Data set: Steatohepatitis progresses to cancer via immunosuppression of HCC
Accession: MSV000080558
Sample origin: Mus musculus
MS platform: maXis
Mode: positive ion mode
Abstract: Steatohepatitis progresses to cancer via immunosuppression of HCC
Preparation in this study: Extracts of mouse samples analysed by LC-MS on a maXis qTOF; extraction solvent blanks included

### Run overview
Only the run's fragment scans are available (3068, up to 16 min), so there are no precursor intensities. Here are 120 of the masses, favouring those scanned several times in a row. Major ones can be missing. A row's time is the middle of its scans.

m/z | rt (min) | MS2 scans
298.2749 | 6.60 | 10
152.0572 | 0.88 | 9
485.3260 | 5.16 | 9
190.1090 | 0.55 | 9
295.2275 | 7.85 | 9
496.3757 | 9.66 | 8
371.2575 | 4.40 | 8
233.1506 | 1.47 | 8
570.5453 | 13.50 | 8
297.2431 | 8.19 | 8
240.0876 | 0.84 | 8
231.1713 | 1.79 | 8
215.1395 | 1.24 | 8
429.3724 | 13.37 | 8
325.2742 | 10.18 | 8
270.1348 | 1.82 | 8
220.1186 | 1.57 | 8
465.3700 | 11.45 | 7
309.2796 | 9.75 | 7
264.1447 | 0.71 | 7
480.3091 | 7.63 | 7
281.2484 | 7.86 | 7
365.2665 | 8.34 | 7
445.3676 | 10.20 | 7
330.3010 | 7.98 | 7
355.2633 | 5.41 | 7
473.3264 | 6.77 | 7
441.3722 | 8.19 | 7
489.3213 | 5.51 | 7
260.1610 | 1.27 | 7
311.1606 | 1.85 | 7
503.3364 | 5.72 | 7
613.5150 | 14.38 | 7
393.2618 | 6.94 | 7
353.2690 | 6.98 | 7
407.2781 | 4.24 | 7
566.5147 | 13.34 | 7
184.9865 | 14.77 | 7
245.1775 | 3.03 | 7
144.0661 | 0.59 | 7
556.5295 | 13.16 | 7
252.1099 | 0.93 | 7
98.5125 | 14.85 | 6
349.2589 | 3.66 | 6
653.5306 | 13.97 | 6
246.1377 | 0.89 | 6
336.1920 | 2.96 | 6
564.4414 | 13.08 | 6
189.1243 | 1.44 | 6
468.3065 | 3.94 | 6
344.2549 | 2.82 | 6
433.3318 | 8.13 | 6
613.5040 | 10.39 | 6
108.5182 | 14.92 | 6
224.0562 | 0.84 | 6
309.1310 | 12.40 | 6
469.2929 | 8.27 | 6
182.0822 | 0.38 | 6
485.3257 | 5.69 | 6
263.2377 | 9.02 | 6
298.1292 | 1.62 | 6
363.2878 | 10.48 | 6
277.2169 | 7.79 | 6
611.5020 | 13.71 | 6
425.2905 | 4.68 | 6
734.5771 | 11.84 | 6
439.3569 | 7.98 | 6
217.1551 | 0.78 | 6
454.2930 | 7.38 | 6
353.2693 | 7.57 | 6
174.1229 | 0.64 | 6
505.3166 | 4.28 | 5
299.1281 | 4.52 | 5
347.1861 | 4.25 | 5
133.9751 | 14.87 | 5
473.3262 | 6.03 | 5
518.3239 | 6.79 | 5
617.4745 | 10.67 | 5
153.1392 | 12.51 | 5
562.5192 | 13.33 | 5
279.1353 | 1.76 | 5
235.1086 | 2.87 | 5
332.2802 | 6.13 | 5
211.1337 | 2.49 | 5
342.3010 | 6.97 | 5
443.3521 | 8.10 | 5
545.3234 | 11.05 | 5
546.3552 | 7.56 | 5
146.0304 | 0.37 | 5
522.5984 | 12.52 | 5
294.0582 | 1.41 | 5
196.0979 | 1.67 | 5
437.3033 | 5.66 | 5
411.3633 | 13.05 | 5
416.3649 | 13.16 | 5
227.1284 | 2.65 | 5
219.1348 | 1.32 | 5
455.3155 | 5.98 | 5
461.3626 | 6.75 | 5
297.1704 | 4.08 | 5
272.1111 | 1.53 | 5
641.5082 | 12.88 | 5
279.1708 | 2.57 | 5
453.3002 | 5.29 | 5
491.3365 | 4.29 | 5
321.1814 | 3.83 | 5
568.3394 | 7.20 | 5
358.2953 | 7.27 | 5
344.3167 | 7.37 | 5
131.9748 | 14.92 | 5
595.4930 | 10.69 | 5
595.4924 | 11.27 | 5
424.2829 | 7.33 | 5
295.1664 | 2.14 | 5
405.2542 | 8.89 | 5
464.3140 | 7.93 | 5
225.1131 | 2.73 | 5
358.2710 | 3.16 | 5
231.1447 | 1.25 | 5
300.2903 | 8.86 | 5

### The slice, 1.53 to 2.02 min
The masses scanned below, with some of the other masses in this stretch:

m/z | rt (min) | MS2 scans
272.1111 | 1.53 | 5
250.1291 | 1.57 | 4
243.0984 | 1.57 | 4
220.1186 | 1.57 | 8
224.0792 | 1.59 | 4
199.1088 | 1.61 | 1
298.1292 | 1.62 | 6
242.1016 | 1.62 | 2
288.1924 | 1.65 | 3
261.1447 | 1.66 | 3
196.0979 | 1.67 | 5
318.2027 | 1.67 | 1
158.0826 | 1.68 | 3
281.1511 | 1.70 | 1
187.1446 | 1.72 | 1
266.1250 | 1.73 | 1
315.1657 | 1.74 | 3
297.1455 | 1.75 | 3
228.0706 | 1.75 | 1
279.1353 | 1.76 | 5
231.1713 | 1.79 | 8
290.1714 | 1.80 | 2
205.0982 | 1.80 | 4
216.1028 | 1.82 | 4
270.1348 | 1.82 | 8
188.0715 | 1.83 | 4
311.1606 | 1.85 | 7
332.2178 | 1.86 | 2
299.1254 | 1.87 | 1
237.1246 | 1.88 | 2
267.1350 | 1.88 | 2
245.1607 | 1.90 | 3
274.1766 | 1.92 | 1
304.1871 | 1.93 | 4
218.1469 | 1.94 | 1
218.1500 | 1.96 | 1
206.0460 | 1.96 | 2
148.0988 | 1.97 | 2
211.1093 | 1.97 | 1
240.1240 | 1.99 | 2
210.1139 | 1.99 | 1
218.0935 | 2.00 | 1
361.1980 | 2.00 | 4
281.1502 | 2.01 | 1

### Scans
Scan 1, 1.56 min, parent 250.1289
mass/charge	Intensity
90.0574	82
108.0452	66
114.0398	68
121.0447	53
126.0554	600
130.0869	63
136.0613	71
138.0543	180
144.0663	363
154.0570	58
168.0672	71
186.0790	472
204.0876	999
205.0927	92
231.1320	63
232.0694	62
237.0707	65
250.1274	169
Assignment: Tentatively CCOC1OC(CO)C(O)C(O)C1NC(C)=O (C10H19NO6, [M+H]+). Likely class: Organooxygen compounds.
Structure candidates for C10H19NO6 [M+H]+, most likely first: CCOC1OC(CO)C(O)C(O)C1NC(C)=O (0.58); none of these (0.42)
Fragment ions: 250.1274 = C10H20NO6+ (precursor); 204.0876 = C8H14NO5+ (loss of C2H6O); 168.0672 = C8H10NO3+; 144.0663 = C6H10NO3+; 138.0543 = C7H8NO2+; 136.0613 = C4H10NO4+; 130.0869 = C6H12NO2+; 126.0554 = C6H8NO2+; 108.0452 = C6H6NO+

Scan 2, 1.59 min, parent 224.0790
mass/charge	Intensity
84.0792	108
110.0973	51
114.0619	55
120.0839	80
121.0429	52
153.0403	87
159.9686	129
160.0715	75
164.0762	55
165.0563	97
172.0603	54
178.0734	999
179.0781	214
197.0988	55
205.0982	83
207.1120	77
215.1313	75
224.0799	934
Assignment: Likely formula C8H9N5O3 ([M+H]+, ion C8H10N5O3+). A better scan would help confirm this.
Structure candidates for C8H9N5O3 [M+H]+, most likely first: 2-[(6-oxo-1,7-dihydropurin-2-yl)amino]propanoic acid, CC(Nc1nc2nc[nH]c2c(=O)[nH]1)C(=O)O (0.37); none of these (0.63)
Fragment ions: 224.0799 = C8H10N5O3+ (precursor); 178.0734 = C7H8N5O+ (loss of CH2O2); 153.0403 = C5H5N4O2+ (loss of C3H5NO)

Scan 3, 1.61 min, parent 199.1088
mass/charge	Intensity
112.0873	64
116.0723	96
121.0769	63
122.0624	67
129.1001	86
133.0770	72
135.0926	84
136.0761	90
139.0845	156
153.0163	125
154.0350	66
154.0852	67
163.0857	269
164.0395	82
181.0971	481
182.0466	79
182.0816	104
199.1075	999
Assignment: Tentative composition C9H15N2O3+.
Fragment ions: 199.1075 = C9H15N2O3+ (precursor); 182.0816 = C9H12NO3+ (loss of NH3); 181.0971 = C9H13N2O2+ (loss of H2O); 163.0857 = C9H11N2O+ (loss of 2 H2O); 136.0761 = C8H10NO+ (loss of CH5NO2); 135.0926 = C8H11N2+ (loss of CH2O2 + H2O); 133.0770 = C8H9N2+; 121.0769 = C7H9N2+ (loss of C2H6O3)

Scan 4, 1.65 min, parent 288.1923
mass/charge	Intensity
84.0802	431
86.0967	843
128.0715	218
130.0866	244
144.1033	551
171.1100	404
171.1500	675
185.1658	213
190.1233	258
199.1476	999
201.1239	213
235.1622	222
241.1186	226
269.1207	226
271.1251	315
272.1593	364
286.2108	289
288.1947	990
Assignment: Tentative composition C13H26N3O4+. A better scan would help confirm this.
Fragment ions: 288.1947 = C13H26N3O4+ (precursor); 272.1593 = C12H22N3O4+ (loss of CH4); 201.1239 = C9H17N2O3+ (loss of C4H9NO); 190.1233 = C12H16NO+; 185.1658 = C10H21N2O+; 171.1500 = C9H19N2O+; 144.1033 = C7H14NO2+; 130.0866 = C6H12NO2+; 128.0715 = C6H10NO2+; 86.0967 = C5H12N+; 84.0802 = C5H10N+

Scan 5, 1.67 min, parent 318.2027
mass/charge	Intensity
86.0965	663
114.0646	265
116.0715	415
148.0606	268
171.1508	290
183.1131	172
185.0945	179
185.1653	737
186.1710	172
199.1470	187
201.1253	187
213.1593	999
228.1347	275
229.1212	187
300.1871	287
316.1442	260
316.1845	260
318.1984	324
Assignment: Tentative composition C14H28N3O5+.
Structure candidates for C14H27N3O5 [M+H]+, most likely first: Val-Leu-Ser, CC(C)CC(NC(=O)C(N)C(C)C)C(=O)NC(CO)C(=O)O (0.14); Leu-Val-Ser, CC(C)CC(N)C(=O)NC(C(=O)NC(CO)C(=O)O)C(C)C (0.11); Ser-Leu-Val, CC(C)CC(NC(=O)C(N)CO)C(=O)NC(C(=O)O)C(C)C (0.05); Ile-Val-Ser, CCC(C)C(N)C(=O)NC(C(=O)NC(CO)C(=O)O)C(C)C (0.04); Val-Ile-Ser, CCC(C)C(NC(=O)C(N)C(C)C)C(=O)NC(CO)C(=O)O (0.04); none of these (0.62)
Fragment ions: 228.1347 = C10H18N3O3+ (loss of C4H10O2); 213.1593 = C11H21N2O2+; 201.1253 = C9H17N2O3+; 185.1653 = C10H21N2O+; 183.1131 = C9H15N2O2+; 171.1508 = C9H19N2O+; 148.0606 = C5H10NO4+; 116.0715 = C5H10NO2+; 86.0965 = C5H12N+

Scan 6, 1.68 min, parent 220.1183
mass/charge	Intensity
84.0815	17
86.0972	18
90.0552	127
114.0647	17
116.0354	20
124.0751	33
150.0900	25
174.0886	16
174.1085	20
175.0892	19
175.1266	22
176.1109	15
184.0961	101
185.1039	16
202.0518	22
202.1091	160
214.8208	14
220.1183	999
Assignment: Tentatively pantothenic acid, CC(C)(CO)C(O)C(=O)NCCC(=O)O (C9H17NO5, [M+H]+).
Structure candidates for C9H17NO5 [M+H]+, most likely first: pantothenic acid, CC(C)(CO)C(O)C(=O)NCCC(=O)O (0.52); Hyacinthacine c4, CC1C(O)C(O)C2C(O)C(O)C(CO)N12 (0.06); none of these (0.42)
Fragment ions: 220.1183 = C9H18NO5+ (precursor); 202.1091 = C9H16NO4+ (loss of H2O); 184.0961 = C9H14NO3+ (loss of 2 H2O); 124.0751 = C7H10NO+; 116.0354 = C4H6NO3+; 90.0552 = C3H8NO2+; 86.0972 = C5H12N+; 84.0815 = C5H10N+

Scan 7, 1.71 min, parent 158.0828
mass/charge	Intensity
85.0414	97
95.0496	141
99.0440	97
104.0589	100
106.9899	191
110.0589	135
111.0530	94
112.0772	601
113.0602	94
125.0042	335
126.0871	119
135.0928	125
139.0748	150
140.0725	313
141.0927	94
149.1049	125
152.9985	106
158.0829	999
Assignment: Ion formula C7H12NO3+; adduct and structure open. A better scan would help confirm this.

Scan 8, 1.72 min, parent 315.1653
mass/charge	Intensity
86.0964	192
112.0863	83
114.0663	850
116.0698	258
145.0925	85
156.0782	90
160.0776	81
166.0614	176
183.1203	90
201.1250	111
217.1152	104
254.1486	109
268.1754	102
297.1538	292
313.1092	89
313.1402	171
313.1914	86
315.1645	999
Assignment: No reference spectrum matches. No confident formula. Precursor loses H2O to 297.1538. By mass alone: 116.0698 C5H10NO2+, 86.0964 C5H12N+.

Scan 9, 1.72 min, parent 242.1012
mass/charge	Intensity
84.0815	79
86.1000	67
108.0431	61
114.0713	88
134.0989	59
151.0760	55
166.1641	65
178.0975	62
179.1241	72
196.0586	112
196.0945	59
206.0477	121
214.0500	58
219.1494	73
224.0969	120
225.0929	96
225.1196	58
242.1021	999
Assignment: Elutes with scan 6, and together they fit one molecule, C9H17NO5, as [M+H]+ there and [M+Na]+ here. From this scan alone: Tentative composition C11H16NO5+. A better scan would help confirm this.

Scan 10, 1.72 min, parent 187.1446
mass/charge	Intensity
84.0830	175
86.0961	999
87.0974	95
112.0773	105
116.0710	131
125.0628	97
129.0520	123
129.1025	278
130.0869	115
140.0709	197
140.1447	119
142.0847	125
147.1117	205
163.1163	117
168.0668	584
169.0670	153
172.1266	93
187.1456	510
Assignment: Likely formula C9H18N2O2 ([M+H]+, ion C9H19N2O2+).

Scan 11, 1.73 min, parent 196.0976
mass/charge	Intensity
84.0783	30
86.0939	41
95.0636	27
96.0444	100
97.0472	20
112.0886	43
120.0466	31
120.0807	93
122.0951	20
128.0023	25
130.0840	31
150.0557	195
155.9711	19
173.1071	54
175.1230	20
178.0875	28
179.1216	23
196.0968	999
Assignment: Likely formula C10H13NO3 ([M+H]+, ion C10H14NO3+).
Fragment ions: 196.0968 = C10H14NO3+ (precursor); 178.0875 = C10H12NO2+ (loss of H2O); 150.0557 = C8H8NO2+ (loss of C2H6O); 120.0807 = C8H10N+ (loss of C2H4O3); 96.0444 = C5H6NO+

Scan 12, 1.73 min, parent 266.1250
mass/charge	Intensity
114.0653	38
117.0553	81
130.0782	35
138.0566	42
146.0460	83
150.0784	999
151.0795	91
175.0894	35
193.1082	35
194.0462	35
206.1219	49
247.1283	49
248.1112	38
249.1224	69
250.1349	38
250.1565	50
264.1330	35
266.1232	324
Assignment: Tentative composition C11H16N5O3+.
Structure candidates for C11H15N5O3 [M+H]+, most likely first: N6-Methyl-deoxyadenosine, CNc1ncnc2c1ncn2C1CC(O)C(CO)O1 (0.21); 2-(hydroxymethyl)-5-(6-imino-3-methylpurin-9-yl)oxolan-3-ol, Cn1cnc(=N)c2ncn(C3CC(O)C(CO)O3)c21 (0.08); 2-(hydroxymethyl)-5-(6-imino-1-methylpurin-9-yl)oxolan-3-ol, Cn1cnc2c(ncn2C2CC(O)C(CO)O2)c1=N (0.04); none of these (0.67)
Fragment ions: 266.1232 = C11H16N5O3+ (precursor); 150.0784 = C6H8N5+; 146.0460 = C6H4N5+; 138.0566 = C7H8NO2+; 117.0553 = C5H9O3+

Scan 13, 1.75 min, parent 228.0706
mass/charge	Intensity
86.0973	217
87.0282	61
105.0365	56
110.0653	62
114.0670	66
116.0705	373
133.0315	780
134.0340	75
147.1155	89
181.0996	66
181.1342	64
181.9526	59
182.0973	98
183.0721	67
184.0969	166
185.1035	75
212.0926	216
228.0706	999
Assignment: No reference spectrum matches. Formula candidates: C10H14NO3S+, score 0.17. By mass alone: 116.0705 C5H10NO2+, 86.0973 C5H12N+. Commonly read as 86.0973 (leucine or isoleucine immonium), though other structures fit.

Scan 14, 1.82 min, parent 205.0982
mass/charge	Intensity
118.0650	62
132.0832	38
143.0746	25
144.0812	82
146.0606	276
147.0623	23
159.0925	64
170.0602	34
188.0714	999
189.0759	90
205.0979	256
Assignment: Level 2: Tryptophan | C11H12N2O2 | [M+H]+ | [nH]1cc(CC(N)C(=O)O)c2ccccc12 Could also be O=C(O)CNCc1c[nH]c2ccccc12.
Fragment ions: 205.0979 = C11H13N2O2+ (precursor); 188.0714 = C11H10NO2+ (loss of NH3); 170.0602 = C11H8NO+ (loss of H2O + NH3); 159.0925 = C10H11N2+ (loss of CH2O2); 146.0606 = C9H8NO+ (loss of C2H5NO); 144.0812 = C10H10N+ (loss of CH3NO2); 118.0650 = C8H8N+ (loss of C3H5NO2)

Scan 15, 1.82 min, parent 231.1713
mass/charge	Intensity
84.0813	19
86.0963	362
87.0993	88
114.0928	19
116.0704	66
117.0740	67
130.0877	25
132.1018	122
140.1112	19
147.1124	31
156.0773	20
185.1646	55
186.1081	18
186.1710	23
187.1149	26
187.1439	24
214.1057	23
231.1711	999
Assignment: Likely formula C11H22N2O3 ([M+H]+, ion C11H23N2O3+).
Fragment ions: 231.1711 = C11H23N2O3+ (precursor); 187.1439 = C9H19N2O2+ (loss of C2H4O); 185.1646 = C10H21N2O+ (loss of CH2O2); 147.1124 = C6H15N2O2+ (loss of C5H8O); 132.1018 = C6H14NO2+ (loss of C5H9NO); 130.0877 = C6H12NO2+; 116.0704 = C5H10NO2+; 114.0928 = C6H12NO+; 86.0963 = C5H12N+; 84.0813 = C5H10N+

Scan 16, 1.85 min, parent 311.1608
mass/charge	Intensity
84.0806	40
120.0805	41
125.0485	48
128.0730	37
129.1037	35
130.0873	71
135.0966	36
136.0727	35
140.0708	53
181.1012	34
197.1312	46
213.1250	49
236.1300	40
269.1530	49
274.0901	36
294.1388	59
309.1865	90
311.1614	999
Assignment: Ion formula C15H23N2O5+; adduct and structure open. A better scan would help confirm this.

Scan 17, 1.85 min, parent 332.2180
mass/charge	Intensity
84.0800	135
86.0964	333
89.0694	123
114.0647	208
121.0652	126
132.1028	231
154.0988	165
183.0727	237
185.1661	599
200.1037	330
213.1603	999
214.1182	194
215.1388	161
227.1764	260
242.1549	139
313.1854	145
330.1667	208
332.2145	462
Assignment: Tentative composition C15H30N3O5+.
Fragment ions: 227.1764 = C12H23N2O2+; 215.1388 = C10H19N2O3+; 214.1182 = C9H16N3O3+; 213.1603 = C11H21N2O2+; 200.1037 = C8H14N3O3+; 185.1661 = C10H21N2O+; 154.0988 = C7H12N3O+; 132.1028 = C6H14NO2+; 121.0652 = C8H9O+; 86.0964 = C5H12N+; 84.0800 = C5H10N+

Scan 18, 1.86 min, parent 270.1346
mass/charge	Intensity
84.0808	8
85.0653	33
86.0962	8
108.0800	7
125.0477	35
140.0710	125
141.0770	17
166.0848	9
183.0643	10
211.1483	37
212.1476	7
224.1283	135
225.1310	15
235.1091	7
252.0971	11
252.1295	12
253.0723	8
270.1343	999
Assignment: Tentative composition C13H20NO5+. A better scan would help confirm this.
Fragment ions: 270.1343 = C13H20NO5+ (precursor); 224.1283 = C12H18NO3+ (loss of CH2O2); 183.0643 = C9H11O4+ (loss of C4H9NO); 140.0710 = C7H10NO2+; 108.0800 = C7H10N+; 86.0962 = C5H12N+; 85.0653 = C5H9O+; 84.0808 = C5H10N+

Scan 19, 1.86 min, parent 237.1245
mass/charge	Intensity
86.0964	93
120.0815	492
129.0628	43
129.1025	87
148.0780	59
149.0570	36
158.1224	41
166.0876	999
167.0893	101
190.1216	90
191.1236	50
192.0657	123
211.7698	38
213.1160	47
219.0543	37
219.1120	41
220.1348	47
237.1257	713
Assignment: Ion formula C12H17N2O3+; adduct and structure open. Likely class: Carboxylic acids and derivatives.
Structure candidates for C12H16N2O3 [M+H]+, most likely first: Ala-phe, CC(N)C(=O)NC(Cc1ccccc1)C(=O)O (0.29); 2-(ethylcarbamoylamino)-3-phenylpropanoic acid, CCNC(=O)NC(Cc1ccccc1)C(=O)O (0.08); beta-Ala-Phe, NCCC(=O)NC(Cc1ccccc1)C(=O)O (0.03); none of these (0.60)
Fragment ions: 237.1257 = C12H17N2O3+ (precursor); 219.1120 = C12H15N2O2+ (loss of H2O); 192.0657 = C10H10NO3+ (loss of C2H7N); 166.0876 = C9H12NO2+ (loss of C3H5NO); 129.1025 = C6H13N2O+; 120.0815 = C8H10N+; 86.0964 = C5H12N+

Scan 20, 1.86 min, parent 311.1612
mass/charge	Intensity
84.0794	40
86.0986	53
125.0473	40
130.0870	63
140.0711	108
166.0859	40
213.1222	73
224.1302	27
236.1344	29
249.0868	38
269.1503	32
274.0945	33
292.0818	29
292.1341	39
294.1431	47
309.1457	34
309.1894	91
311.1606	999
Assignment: Tentative composition C15H23N2O5+. A better scan would help confirm this.

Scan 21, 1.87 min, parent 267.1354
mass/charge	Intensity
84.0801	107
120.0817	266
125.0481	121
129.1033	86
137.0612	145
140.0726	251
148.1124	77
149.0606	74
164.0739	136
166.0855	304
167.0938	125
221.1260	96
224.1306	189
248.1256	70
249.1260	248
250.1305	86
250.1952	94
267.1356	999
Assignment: Tentative composition C13H19N2O4+.
Structure candidates for C13H18N2O4 [M+H]+, most likely first: H-Thr-Phe-OH, CC(O)C(N)C(=O)NC(Cc1ccccc1)C(=O)O (0.21); 2-(2-hydroxypropylcarbamoylamino)-3-phenylpropanoic acid, CC(O)CNC(=O)NC(Cc1ccccc1)C(=O)O (0.05); none of these (0.74)
Fragment ions: 267.1356 = C13H19N2O4+ (precursor); 249.1260 = C13H17N2O3+ (loss of H2O); 224.1306 = C12H18NO3+ (loss of HNCO); 166.0855 = C9H12NO2+; 149.0606 = C9H9O2+; 148.1124 = C10H14N+; 137.0612 = C8H9O2+; 129.1033 = C6H13N2O+; 120.0817 = C8H10N+; 84.0801 = C5H10N+

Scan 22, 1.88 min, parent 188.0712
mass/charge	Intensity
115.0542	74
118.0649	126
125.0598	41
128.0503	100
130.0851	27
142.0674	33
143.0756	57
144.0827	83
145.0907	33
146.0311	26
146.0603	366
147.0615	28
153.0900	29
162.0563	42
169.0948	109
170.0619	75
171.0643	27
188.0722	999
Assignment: Appears at about the same time as scan 14, and the two masses fit one molecule, C11H12N2O2, as [M+H]+ there and [M+H-NH3]+ here. That would make the ion C11H10NO2+.
Fragment ions: 188.0722 = C11H10NO2+ (precursor); 170.0619 = C11H8NO+ (loss of H2O); 162.0563 = C9H8NO2+ (loss of C2H2); 146.0603 = C9H8NO+ (loss of C2H2O); 128.0503 = C9H6N+ (loss of C2H4O2); 118.0649 = C8H8N+ (loss of C3H2O2); 115.0542 = C9H7+ (loss of C2H3NO2)

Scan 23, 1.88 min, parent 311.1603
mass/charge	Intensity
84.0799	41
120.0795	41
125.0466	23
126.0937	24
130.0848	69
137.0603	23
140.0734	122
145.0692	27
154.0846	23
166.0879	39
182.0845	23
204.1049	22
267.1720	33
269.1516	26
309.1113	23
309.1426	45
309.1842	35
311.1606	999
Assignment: Tentative composition C15H23N2O5+. A better scan would help confirm this.

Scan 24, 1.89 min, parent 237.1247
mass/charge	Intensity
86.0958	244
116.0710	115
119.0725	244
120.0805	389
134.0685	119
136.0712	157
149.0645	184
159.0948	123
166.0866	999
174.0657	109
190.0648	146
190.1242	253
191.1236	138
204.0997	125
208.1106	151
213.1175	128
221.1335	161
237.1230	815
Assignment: Tentative composition C12H17N2O3+.
Structure candidates for C12H16N2O3 [M+H]+, most likely first: Ala-phe, CC(N)C(=O)NC(Cc1ccccc1)C(=O)O (0.15); beta-Ala-Phe, NCCC(=O)NC(Cc1ccccc1)C(=O)O (0.06); none of these (0.79)
Fragment ions: 237.1230 = C12H17N2O3+ (precursor); 166.0866 = C9H12NO2+ (loss of C3H5NO); 120.0805 = C8H10N+; 116.0710 = C5H10NO2+; 86.0958 = C5H12N+

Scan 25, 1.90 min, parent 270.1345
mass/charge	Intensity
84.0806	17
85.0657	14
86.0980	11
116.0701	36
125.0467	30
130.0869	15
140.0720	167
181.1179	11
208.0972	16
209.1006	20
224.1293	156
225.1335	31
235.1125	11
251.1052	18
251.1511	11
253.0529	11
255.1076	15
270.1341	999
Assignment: Likely formula C13H19NO5 ([M+H]+, ion C13H20NO5+). A better scan would help confirm this.
Fragment ions: 270.1341 = C13H20NO5+ (precursor); 224.1293 = C12H18NO3+ (loss of CH2O2); 208.0972 = C11H14NO3+ (loss of C2H6O2); 140.0720 = C7H10NO2+; 130.0869 = C6H12NO2+; 116.0701 = C5H10NO2+; 86.0980 = C5H12N+; 85.0657 = C5H9O+; 84.0806 = C5H10N+

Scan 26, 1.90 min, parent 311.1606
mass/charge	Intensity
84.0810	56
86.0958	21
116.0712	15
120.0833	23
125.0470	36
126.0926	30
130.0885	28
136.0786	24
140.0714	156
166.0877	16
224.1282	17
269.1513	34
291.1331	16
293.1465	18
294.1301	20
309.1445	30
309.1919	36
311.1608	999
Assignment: Likely formula C15H22N2O5 ([M+H]+, ion C15H23N2O5+).
Fragment ions: 311.1608 = C15H23N2O5+ (precursor); 269.1513 = C13H21N2O4+ (loss of C2H2O); 224.1282 = C12H18NO3+ (loss of C3H5NO2); 166.0877 = C9H12NO2+; 140.0714 = C7H10NO2+; 126.0926 = C7H12NO+; 116.0712 = C5H10NO2+; 86.0958 = C5H12N+; 84.0810 = C5H10N+

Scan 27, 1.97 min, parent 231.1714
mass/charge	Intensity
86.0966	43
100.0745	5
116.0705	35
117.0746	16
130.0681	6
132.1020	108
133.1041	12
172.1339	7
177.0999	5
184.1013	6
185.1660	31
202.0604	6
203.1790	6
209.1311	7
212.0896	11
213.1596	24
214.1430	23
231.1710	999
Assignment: Likely formula C11H22N2O3 ([M+H]+, ion C11H23N2O3+).
Structure candidates for C11H22N2O3 [M+H]+, most likely first: Valylleucine, CC(C)CC(NC(=O)C(N)C(C)C)C(=O)O (0.07); ValylIsoleucine, CCC(C)C(NC(=O)C(N)C(C)C)C(=O)O (0.07); Leucylvaline, CC(C)CC(N)C(=O)NC(C(=O)O)C(C)C (0.05); CCCCNCC(=O)NC(C(=O)O)C(C)C (0.03); 2-(5-aminopentanoylamino)-4-methylpentanoic acid, CC(C)CC(NC(=O)CCCCN)C(=O)O (0.03); none of these (0.75)
Fragment ions: 231.1710 = C11H23N2O3+ (precursor); 214.1430 = C11H20NO3+ (loss of NH3); 213.1596 = C11H21N2O2+ (loss of H2O); 185.1660 = C10H21N2O+ (loss of CH2O2); 172.1339 = C9H18NO2+ (loss of C2H5NO); 132.1020 = C6H14NO2+ (loss of C5H9NO); 116.0705 = C5H10NO2+; 86.0966 = C5H12N+

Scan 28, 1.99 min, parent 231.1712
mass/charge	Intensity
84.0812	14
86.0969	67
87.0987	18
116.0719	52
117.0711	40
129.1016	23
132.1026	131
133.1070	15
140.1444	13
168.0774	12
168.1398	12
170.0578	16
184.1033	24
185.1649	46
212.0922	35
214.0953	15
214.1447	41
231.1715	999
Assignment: Likely formula C11H22N2O3 ([M+H]+, ion C11H23N2O3+).
Structure candidates for C11H22N2O3 [M+H]+, most likely first: 2-(5-aminopentanoylamino)-4-methylpentanoic acid, CC(C)CC(NC(=O)CCCCN)C(=O)O (0.14); Valylleucine, CC(C)CC(NC(=O)C(N)C(C)C)C(=O)O (0.06); none of these (0.80)
Fragment ions: 231.1715 = C11H23N2O3+ (precursor); 214.1447 = C11H20NO3+ (loss of NH3); 185.1649 = C10H21N2O+ (loss of CH2O2); 168.1398 = C10H18NO+ (loss of CH5NO2); 140.1444 = C9H18N+ (loss of C2H5NO3); 132.1026 = C6H14NO2+ (loss of C5H9NO); 129.1016 = C6H13N2O+; 117.0711 = C9H9+; 116.0719 = C5H10NO2+; 86.0969 = C5H12N+; 84.0812 = C5H10N+

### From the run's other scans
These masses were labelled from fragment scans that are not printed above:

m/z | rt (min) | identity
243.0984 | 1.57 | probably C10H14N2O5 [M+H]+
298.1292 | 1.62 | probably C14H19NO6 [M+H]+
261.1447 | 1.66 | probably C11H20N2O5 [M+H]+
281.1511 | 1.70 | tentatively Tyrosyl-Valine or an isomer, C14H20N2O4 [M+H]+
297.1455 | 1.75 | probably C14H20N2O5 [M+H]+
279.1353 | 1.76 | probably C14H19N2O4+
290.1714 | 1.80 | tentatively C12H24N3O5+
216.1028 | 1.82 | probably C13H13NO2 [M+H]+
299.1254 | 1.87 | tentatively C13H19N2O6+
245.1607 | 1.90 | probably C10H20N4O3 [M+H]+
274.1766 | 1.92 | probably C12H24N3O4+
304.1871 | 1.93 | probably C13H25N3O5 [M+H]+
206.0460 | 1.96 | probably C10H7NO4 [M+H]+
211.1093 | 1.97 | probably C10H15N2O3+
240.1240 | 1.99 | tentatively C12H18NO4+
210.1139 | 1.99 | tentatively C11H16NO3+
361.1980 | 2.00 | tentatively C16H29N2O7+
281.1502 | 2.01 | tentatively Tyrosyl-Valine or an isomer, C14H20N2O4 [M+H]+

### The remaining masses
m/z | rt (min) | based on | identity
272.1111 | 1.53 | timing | probably [M+Na]+ of the molecule that gives 250.1291 (tentatively CCOC1OC(CO)C(O)C(O)C1NC(C)=O)
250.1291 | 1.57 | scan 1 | tentatively CCOC1OC(CO)C(O)C(O)C1NC(C)=O, C10H19NO6 [M+H]+
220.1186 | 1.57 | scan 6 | tentatively pantothenic acid, C9H17NO5 [M+H]+
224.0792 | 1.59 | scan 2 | probably C8H9N5O3 [M+H]+
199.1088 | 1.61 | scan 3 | tentatively C9H15N2O3+
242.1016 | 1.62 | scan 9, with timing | tentatively C11H16NO5+, though it may just be [M+Na]+ of the molecule that gives 220.1186 (tentatively pantothenic acid)
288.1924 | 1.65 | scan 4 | tentatively C13H26N3O4+
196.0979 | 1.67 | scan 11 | probably C10H13NO3 [M+H]+
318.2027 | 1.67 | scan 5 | tentatively C14H28N3O5+
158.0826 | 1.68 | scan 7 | probably C7H12NO3+
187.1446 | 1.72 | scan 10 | probably C9H18N2O2 [M+H]+
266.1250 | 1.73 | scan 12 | tentatively C11H16N5O3+
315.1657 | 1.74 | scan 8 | unlabelled
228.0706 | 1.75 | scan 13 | unlabelled
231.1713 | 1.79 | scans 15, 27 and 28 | probably C11H22N2O3 [M+H]+
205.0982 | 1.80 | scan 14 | putatively Tryptophan or an isomer, C11H12N2O2 [M+H]+
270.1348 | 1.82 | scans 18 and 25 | probably C13H19NO5 [M+H]+
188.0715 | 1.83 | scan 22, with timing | probably [M+H-NH3]+ of the molecule that gives 205.0982 (putatively Tryptophan or an isomer)
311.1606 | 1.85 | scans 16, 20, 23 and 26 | probably C15H22N2O5 [M+H]+
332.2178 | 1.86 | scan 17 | tentatively C15H30N3O5+
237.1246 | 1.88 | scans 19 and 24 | C12H17N2O3+
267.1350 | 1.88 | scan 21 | tentatively C13H19N2O4+
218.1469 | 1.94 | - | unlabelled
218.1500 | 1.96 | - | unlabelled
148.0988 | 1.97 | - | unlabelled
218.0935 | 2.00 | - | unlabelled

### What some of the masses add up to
- At 1.57 min, 2 masses probably come from one molecule, tentatively CCOC1OC(CO)C(O)C(O)C1NC(C)=O (C10H19NO6): 250.1291 [M+H]+ and 272.1111 [M+Na]+.
- At 1.80 min, 2 masses probably come from one molecule, putatively Tryptophan or an isomer (C11H12N2O2): 205.0982 [M+H]+ and 188.0715 [M+H-NH3]+.